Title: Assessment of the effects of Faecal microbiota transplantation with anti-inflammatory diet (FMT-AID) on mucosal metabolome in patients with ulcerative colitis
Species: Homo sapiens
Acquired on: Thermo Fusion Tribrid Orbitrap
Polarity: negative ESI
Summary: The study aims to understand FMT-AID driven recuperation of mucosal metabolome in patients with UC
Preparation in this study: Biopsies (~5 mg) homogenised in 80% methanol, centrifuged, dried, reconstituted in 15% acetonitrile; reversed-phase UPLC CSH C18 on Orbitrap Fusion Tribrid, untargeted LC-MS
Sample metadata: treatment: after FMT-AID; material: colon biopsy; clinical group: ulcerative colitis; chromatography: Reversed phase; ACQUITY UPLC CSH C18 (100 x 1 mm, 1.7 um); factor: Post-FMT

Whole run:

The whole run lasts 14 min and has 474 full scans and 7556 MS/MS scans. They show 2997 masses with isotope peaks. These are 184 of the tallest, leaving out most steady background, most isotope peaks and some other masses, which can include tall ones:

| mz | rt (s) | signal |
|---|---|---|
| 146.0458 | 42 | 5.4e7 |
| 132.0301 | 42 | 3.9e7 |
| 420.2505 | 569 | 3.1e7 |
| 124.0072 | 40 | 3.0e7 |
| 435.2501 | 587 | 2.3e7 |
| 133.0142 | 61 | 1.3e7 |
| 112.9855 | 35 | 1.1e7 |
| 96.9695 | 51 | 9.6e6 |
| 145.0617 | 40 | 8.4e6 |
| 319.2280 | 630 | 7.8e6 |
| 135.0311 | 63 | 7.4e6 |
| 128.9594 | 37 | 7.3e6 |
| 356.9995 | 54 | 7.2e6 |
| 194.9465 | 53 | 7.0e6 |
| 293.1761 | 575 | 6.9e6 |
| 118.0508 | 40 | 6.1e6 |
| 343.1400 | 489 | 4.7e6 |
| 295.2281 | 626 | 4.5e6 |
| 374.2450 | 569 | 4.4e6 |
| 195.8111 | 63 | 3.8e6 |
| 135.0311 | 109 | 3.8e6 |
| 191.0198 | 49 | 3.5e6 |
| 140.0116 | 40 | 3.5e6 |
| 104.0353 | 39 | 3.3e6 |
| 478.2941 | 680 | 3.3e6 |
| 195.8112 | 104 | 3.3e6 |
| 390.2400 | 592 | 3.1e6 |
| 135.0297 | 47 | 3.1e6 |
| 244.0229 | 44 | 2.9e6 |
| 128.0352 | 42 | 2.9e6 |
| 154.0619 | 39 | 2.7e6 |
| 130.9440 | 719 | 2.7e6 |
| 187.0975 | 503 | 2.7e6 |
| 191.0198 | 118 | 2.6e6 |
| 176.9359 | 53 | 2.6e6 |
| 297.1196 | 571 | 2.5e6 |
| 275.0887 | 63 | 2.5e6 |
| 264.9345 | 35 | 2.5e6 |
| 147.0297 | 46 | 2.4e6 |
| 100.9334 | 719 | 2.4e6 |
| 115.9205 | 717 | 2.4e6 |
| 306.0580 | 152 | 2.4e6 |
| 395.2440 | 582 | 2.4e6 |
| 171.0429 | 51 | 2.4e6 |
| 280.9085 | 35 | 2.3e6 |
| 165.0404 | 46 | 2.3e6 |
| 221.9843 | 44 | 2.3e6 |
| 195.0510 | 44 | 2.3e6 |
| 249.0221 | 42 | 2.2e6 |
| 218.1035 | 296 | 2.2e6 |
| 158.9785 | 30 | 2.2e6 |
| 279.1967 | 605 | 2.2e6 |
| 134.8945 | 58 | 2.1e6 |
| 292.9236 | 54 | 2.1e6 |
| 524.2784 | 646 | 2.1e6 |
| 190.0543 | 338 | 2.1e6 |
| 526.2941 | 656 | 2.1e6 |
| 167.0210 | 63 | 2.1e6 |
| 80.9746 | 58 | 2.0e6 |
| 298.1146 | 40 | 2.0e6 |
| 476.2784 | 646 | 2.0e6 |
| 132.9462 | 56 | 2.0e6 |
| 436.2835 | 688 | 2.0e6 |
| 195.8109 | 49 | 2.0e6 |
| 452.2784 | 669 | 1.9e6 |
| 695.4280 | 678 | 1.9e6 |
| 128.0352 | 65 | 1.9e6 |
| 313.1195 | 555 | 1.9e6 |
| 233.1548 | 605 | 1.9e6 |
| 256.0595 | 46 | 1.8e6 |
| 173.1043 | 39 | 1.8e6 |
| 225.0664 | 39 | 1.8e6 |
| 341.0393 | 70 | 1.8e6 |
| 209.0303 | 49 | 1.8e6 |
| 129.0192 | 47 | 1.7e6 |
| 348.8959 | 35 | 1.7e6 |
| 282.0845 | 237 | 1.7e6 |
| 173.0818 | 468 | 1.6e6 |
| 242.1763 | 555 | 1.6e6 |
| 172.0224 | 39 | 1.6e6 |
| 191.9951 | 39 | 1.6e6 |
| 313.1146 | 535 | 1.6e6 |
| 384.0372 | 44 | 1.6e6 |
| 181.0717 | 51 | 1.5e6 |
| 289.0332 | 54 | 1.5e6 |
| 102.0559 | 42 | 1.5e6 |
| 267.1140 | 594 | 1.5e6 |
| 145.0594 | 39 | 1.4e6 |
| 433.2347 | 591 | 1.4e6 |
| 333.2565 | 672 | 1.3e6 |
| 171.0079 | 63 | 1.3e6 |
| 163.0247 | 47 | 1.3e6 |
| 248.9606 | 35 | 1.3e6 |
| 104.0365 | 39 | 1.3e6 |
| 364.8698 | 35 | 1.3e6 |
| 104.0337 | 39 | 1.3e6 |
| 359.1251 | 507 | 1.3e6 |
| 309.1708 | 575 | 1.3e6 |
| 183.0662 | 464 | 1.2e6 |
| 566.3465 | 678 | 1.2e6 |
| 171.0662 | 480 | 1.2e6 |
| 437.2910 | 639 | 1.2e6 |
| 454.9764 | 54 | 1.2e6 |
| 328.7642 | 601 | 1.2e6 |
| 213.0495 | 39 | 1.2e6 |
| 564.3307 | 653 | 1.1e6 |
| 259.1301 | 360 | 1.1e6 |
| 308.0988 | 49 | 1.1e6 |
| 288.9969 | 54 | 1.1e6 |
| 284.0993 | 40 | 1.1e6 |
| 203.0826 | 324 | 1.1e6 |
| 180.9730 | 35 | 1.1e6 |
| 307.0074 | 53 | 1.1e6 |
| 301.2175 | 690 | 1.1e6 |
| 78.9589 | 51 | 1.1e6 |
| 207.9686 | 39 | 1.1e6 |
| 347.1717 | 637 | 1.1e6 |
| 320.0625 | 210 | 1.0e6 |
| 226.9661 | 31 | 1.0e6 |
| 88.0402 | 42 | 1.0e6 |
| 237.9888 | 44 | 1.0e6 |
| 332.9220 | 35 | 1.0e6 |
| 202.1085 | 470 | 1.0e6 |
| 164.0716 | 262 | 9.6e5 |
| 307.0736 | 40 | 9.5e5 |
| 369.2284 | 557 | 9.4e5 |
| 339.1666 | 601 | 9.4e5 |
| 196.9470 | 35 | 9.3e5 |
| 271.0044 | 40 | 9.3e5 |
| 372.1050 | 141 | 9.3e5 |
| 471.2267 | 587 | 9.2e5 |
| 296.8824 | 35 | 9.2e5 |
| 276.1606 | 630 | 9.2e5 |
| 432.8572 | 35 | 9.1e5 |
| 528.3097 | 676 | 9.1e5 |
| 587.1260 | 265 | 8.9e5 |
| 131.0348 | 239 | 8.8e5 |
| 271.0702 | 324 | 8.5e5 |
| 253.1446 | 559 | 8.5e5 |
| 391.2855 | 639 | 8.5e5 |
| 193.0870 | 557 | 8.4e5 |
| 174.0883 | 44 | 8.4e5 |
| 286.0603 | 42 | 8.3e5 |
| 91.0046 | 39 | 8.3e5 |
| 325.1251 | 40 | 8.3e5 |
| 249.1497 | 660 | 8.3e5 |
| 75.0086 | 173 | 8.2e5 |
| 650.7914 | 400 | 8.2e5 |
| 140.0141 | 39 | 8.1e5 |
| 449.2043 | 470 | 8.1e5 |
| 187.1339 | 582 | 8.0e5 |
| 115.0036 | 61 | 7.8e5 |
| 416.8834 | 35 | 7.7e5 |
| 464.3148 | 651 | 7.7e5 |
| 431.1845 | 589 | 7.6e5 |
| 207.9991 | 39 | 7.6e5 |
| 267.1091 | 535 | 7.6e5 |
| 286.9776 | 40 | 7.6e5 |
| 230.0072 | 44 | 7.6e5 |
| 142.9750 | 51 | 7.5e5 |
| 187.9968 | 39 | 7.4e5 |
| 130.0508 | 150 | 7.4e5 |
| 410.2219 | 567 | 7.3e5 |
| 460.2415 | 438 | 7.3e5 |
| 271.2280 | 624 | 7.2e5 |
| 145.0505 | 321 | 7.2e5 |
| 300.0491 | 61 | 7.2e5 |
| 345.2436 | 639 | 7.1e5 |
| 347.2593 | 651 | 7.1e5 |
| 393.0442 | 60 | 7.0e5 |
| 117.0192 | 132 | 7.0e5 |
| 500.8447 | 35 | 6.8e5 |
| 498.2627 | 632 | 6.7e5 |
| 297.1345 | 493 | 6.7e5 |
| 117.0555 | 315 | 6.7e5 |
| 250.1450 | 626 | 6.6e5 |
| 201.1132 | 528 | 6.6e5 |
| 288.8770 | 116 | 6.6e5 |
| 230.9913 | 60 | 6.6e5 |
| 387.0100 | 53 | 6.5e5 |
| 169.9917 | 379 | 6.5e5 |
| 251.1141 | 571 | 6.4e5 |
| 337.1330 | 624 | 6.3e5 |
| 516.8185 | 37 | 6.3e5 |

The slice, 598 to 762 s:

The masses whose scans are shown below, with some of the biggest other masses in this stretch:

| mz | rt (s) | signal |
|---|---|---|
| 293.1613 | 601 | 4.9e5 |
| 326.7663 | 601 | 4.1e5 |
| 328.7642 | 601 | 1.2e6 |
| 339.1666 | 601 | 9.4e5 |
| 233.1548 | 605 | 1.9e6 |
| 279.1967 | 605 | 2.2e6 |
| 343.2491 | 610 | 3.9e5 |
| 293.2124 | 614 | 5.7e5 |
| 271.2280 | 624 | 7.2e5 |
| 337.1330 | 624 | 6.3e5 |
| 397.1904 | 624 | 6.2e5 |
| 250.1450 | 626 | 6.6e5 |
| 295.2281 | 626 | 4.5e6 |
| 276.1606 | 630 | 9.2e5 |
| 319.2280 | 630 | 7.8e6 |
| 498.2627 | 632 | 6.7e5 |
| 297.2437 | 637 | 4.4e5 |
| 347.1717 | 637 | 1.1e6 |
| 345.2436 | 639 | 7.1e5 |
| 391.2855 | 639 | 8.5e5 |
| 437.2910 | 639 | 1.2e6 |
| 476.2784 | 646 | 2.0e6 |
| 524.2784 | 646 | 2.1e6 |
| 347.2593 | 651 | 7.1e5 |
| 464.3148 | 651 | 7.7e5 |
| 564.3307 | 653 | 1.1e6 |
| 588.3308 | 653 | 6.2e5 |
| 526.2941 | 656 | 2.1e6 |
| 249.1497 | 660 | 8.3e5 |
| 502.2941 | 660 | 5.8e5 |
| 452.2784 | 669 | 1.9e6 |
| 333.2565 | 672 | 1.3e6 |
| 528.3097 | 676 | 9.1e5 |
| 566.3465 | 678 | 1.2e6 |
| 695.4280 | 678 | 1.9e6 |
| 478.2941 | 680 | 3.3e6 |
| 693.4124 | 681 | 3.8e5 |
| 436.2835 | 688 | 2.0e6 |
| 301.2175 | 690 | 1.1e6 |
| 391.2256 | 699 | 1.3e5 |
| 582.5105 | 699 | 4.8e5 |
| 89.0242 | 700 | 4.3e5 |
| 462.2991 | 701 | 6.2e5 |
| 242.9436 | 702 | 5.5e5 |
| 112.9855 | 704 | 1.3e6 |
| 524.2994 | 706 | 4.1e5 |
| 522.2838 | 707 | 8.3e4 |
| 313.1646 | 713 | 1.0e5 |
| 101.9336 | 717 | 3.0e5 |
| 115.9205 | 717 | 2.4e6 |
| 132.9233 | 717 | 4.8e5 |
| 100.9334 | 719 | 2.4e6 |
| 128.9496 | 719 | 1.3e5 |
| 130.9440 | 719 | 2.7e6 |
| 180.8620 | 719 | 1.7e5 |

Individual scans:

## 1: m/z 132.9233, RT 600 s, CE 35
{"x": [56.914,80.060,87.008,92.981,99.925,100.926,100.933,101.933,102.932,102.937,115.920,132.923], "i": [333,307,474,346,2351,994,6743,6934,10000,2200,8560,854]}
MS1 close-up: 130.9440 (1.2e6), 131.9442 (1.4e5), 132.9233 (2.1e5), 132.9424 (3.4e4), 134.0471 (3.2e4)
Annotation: Likely inorganic or metal-containing ion. Confidence 0.80.

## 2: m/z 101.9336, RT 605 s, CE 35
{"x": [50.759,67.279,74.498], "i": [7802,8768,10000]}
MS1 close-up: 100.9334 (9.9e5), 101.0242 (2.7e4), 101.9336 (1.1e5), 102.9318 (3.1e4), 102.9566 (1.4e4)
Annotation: Likely inorganic or metal-containing ion. A better scan would help confirm this. Confidence 0.78.

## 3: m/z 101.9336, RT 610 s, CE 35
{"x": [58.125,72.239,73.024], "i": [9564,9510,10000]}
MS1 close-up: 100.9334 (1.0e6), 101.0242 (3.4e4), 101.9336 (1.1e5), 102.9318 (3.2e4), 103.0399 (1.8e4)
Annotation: Likely inorganic or metal-containing ion. A better scan would help confirm this. Confidence 0.78.

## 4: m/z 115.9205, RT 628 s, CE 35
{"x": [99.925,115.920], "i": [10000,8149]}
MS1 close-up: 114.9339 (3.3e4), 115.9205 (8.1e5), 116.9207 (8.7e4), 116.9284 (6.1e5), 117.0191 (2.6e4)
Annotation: Likely inorganic or metal-containing ion. A better scan would help confirm this. Confidence 0.78.

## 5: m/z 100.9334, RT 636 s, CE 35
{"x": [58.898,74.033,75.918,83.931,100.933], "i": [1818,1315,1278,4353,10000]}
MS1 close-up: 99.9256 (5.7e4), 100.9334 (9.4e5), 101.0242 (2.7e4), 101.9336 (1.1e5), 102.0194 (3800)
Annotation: Likely inorganic or metal-containing ion. Confidence 0.65.

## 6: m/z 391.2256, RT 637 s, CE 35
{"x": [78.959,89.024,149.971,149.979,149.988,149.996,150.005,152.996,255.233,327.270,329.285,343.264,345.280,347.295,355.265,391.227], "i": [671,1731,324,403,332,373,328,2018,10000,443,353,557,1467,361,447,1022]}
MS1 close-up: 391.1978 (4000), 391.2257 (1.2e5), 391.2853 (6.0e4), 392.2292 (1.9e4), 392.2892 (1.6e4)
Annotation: Tentatively CPA(16:0/0:0), CCCCCCCCCCCCCCCC(=O)OCC1COP(=O)(O)O1 or a related isomer (C19H37O6P, [M-H]-). Confidence 0.58. Class: Glycerophospholipids.
Peak assignments: 78.959 = O3P- | 89.024 = C3H5O3- | 152.996 = C3H6O5P- | 255.233 = C16H31O2- | 391.227 = C19H36O6P- precursor

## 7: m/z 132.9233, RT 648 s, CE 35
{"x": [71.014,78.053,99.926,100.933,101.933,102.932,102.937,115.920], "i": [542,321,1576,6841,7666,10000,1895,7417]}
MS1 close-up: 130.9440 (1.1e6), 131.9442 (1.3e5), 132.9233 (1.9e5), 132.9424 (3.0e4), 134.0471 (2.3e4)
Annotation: Likely inorganic or metal-containing ion. Confidence 0.80.

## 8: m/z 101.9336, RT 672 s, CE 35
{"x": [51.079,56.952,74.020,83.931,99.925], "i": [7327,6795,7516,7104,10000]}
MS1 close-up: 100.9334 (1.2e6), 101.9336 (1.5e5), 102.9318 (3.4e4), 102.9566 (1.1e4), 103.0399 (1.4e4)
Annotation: Likely inorganic or metal-containing ion. Confidence 0.65.

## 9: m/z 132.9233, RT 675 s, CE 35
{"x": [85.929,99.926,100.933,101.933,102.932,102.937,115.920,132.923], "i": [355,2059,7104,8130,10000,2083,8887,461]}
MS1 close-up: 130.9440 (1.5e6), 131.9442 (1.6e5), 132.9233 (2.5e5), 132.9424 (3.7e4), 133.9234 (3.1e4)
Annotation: Likely inorganic or metal-containing ion. Confidence 0.80.

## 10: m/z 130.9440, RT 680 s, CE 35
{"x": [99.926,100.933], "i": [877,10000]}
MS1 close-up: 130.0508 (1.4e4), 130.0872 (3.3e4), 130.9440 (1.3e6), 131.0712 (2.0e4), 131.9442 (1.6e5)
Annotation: Likely inorganic or metal-containing ion. Confidence 0.80.

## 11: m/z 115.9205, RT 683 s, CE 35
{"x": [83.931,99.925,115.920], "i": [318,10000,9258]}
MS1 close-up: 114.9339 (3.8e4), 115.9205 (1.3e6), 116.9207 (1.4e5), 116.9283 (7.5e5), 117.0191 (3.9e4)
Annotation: Likely inorganic or metal-containing ion. A better scan would help confirm this. Confidence 0.78.

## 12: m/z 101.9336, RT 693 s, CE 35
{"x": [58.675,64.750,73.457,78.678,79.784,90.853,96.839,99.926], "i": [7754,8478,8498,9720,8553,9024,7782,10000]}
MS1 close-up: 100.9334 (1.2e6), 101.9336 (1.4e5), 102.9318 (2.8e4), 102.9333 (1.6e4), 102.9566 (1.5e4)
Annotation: Likely inorganic or metal-containing ion. A better scan would help confirm this. Confidence 0.78.

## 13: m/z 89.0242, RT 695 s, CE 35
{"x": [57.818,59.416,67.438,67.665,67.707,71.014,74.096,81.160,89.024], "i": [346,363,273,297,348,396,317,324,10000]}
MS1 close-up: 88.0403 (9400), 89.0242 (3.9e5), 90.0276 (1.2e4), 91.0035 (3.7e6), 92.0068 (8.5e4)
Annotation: Composition C3H5O3-; not identified further. A better scan would help confirm this.

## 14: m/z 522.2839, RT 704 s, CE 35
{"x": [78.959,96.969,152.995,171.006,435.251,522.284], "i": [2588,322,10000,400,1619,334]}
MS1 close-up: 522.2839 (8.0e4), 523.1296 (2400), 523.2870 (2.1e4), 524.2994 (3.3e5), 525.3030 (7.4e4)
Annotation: Composition C24H45NO9P-; not identified further. Confidence 1.00.
Peak assignments: 78.959 = O3P- | 152.995 = C3H6O5P- | 171.006 = C3H8O6P- | 435.251 = C21H40O7P- | 522.284 = C24H45NO9P- precursor

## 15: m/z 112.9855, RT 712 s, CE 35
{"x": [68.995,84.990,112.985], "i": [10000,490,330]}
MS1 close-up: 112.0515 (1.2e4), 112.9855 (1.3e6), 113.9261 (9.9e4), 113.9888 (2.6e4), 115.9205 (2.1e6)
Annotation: Likely Trifluoroacetic acid, O=C(O)C(F)(F)F (C2HF3O2, [M-H]-). Confidence 0.77.
Ranked candidates for C2HF3O2 [M-H]-: 77% Trifluoroacetic acid, O=C(O)C(F)(F)F | 23% none of these
Peak assignments: 68.995 = CF3- | 84.990 = CF3O- | 112.985 = C2F3O2- precursor

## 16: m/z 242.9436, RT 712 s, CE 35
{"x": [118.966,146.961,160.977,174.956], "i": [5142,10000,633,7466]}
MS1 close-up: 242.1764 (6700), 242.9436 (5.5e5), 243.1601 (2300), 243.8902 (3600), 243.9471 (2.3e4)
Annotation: Likely inorganic or metal-containing ion. Confidence 0.80.

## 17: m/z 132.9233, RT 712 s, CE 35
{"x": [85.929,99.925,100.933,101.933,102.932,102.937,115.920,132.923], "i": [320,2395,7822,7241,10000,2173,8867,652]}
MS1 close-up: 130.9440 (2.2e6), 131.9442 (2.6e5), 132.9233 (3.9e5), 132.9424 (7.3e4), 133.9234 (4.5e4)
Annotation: Likely inorganic or metal-containing ion. Confidence 0.80.

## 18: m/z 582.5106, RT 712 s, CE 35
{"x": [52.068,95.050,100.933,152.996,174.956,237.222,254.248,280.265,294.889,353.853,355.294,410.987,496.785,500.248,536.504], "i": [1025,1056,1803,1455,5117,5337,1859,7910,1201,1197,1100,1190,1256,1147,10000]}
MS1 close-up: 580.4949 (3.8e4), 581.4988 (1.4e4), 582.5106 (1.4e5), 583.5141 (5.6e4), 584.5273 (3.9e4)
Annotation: Composition C35H68NO5-; not identified further. A better scan would help confirm this. Confidence 0.97.
Peak assignments: 95.050 = C6H7O- | 237.222 = C16H29O- | 254.248 = C16H32NO- | 280.265 = C18H34NO- | 536.504 = C34H66NO3-

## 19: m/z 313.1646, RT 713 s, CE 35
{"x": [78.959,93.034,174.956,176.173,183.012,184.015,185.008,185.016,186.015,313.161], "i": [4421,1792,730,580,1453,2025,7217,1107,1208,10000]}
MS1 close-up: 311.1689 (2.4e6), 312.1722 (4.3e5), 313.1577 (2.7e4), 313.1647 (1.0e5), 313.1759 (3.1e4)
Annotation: Tentative composition C17H27O3S-. What was isolated is the M+2 isotope of that ion.

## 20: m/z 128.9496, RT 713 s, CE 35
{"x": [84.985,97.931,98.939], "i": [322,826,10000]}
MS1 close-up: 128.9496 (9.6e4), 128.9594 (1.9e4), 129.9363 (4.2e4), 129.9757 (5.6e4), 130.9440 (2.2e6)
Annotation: Likely inorganic or metal-containing ion. Confidence 0.80.

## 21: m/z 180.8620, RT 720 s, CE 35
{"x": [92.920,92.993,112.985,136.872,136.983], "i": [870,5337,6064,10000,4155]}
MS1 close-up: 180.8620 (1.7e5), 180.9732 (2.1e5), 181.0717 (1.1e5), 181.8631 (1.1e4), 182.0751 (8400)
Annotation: Likely inorganic or metal-containing ion. Confidence 0.80. The spectrum may be mixed.

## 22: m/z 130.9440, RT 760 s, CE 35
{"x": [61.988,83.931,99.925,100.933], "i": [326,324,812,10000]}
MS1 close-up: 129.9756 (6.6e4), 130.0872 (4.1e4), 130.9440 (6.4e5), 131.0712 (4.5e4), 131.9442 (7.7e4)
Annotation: Likely inorganic or metal-containing ion. Confidence 0.80.

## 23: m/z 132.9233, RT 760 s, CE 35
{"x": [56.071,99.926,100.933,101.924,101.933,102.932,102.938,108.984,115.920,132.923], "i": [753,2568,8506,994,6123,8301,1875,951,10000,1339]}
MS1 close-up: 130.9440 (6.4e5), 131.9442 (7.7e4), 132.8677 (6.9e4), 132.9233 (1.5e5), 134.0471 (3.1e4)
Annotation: Likely inorganic or metal-containing ion. Confidence 0.80.

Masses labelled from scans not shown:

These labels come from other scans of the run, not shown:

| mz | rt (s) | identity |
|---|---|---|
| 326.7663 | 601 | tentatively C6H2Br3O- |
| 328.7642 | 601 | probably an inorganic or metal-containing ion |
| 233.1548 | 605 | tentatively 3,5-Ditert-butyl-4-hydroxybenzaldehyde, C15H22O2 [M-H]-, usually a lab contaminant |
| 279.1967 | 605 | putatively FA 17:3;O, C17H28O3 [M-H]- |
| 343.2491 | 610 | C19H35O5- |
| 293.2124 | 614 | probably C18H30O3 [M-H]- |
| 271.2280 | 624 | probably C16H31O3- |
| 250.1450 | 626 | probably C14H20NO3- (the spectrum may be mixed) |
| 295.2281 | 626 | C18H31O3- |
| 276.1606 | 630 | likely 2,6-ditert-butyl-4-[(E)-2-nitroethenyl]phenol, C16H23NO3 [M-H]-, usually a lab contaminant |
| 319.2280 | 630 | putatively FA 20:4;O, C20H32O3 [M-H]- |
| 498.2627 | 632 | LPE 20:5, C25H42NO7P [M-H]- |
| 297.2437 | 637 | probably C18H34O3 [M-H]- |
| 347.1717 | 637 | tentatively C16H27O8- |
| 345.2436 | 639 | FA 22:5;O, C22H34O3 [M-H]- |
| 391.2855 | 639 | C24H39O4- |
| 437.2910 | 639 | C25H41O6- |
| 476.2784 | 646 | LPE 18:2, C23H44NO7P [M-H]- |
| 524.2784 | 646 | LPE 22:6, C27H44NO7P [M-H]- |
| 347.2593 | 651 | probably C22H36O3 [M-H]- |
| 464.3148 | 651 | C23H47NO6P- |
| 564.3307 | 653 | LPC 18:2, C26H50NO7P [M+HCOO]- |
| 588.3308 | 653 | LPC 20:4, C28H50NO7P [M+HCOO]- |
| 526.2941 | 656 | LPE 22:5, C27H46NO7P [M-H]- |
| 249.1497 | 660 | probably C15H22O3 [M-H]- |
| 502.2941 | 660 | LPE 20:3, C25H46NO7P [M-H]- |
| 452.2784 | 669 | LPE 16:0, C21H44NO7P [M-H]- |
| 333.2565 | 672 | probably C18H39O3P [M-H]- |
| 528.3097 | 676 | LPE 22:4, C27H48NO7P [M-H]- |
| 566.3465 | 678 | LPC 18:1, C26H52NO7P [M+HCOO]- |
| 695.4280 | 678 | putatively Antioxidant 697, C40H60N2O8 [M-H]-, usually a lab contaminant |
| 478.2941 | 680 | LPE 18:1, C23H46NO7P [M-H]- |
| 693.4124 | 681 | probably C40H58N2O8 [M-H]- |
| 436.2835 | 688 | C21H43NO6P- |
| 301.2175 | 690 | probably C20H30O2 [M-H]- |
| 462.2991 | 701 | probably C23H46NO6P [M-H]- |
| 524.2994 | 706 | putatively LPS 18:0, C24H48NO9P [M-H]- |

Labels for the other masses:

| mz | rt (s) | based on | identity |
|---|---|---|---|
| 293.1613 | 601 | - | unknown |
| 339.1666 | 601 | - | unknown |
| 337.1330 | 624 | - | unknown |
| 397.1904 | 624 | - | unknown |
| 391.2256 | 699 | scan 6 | tentatively CPA(16:0/0:0) or an isomer, C19H37O6P [M-H]- |
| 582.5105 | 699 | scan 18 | probably C35H68NO5- |
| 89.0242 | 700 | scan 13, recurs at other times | probably C3H5O3- (perhaps background, or a peak's tail) |
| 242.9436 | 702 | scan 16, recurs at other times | probably an inorganic or metal-containing ion (perhaps background, or a peak's tail) |
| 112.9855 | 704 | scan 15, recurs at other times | likely Trifluoroacetic acid, C2HF3O2 [M-H]-, usually a lab contaminant (perhaps background, or a peak's tail) |
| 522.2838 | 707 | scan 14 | C24H45NO9P- |
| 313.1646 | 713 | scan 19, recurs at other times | perhaps an isotope peak of C17H27O3S- (perhaps background, or a peak's tail) |
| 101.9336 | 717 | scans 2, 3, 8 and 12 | probably an inorganic or metal-containing ion |
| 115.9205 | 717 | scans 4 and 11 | probably an inorganic or metal-containing ion |
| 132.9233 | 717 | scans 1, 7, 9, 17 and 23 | probably an inorganic or metal-containing ion |
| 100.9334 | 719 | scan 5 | probably an inorganic or metal-containing ion |
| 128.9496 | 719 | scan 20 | probably an inorganic or metal-containing ion |
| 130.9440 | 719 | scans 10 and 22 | probably an inorganic or metal-containing ion |
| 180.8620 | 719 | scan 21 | probably an inorganic or metal-containing ion |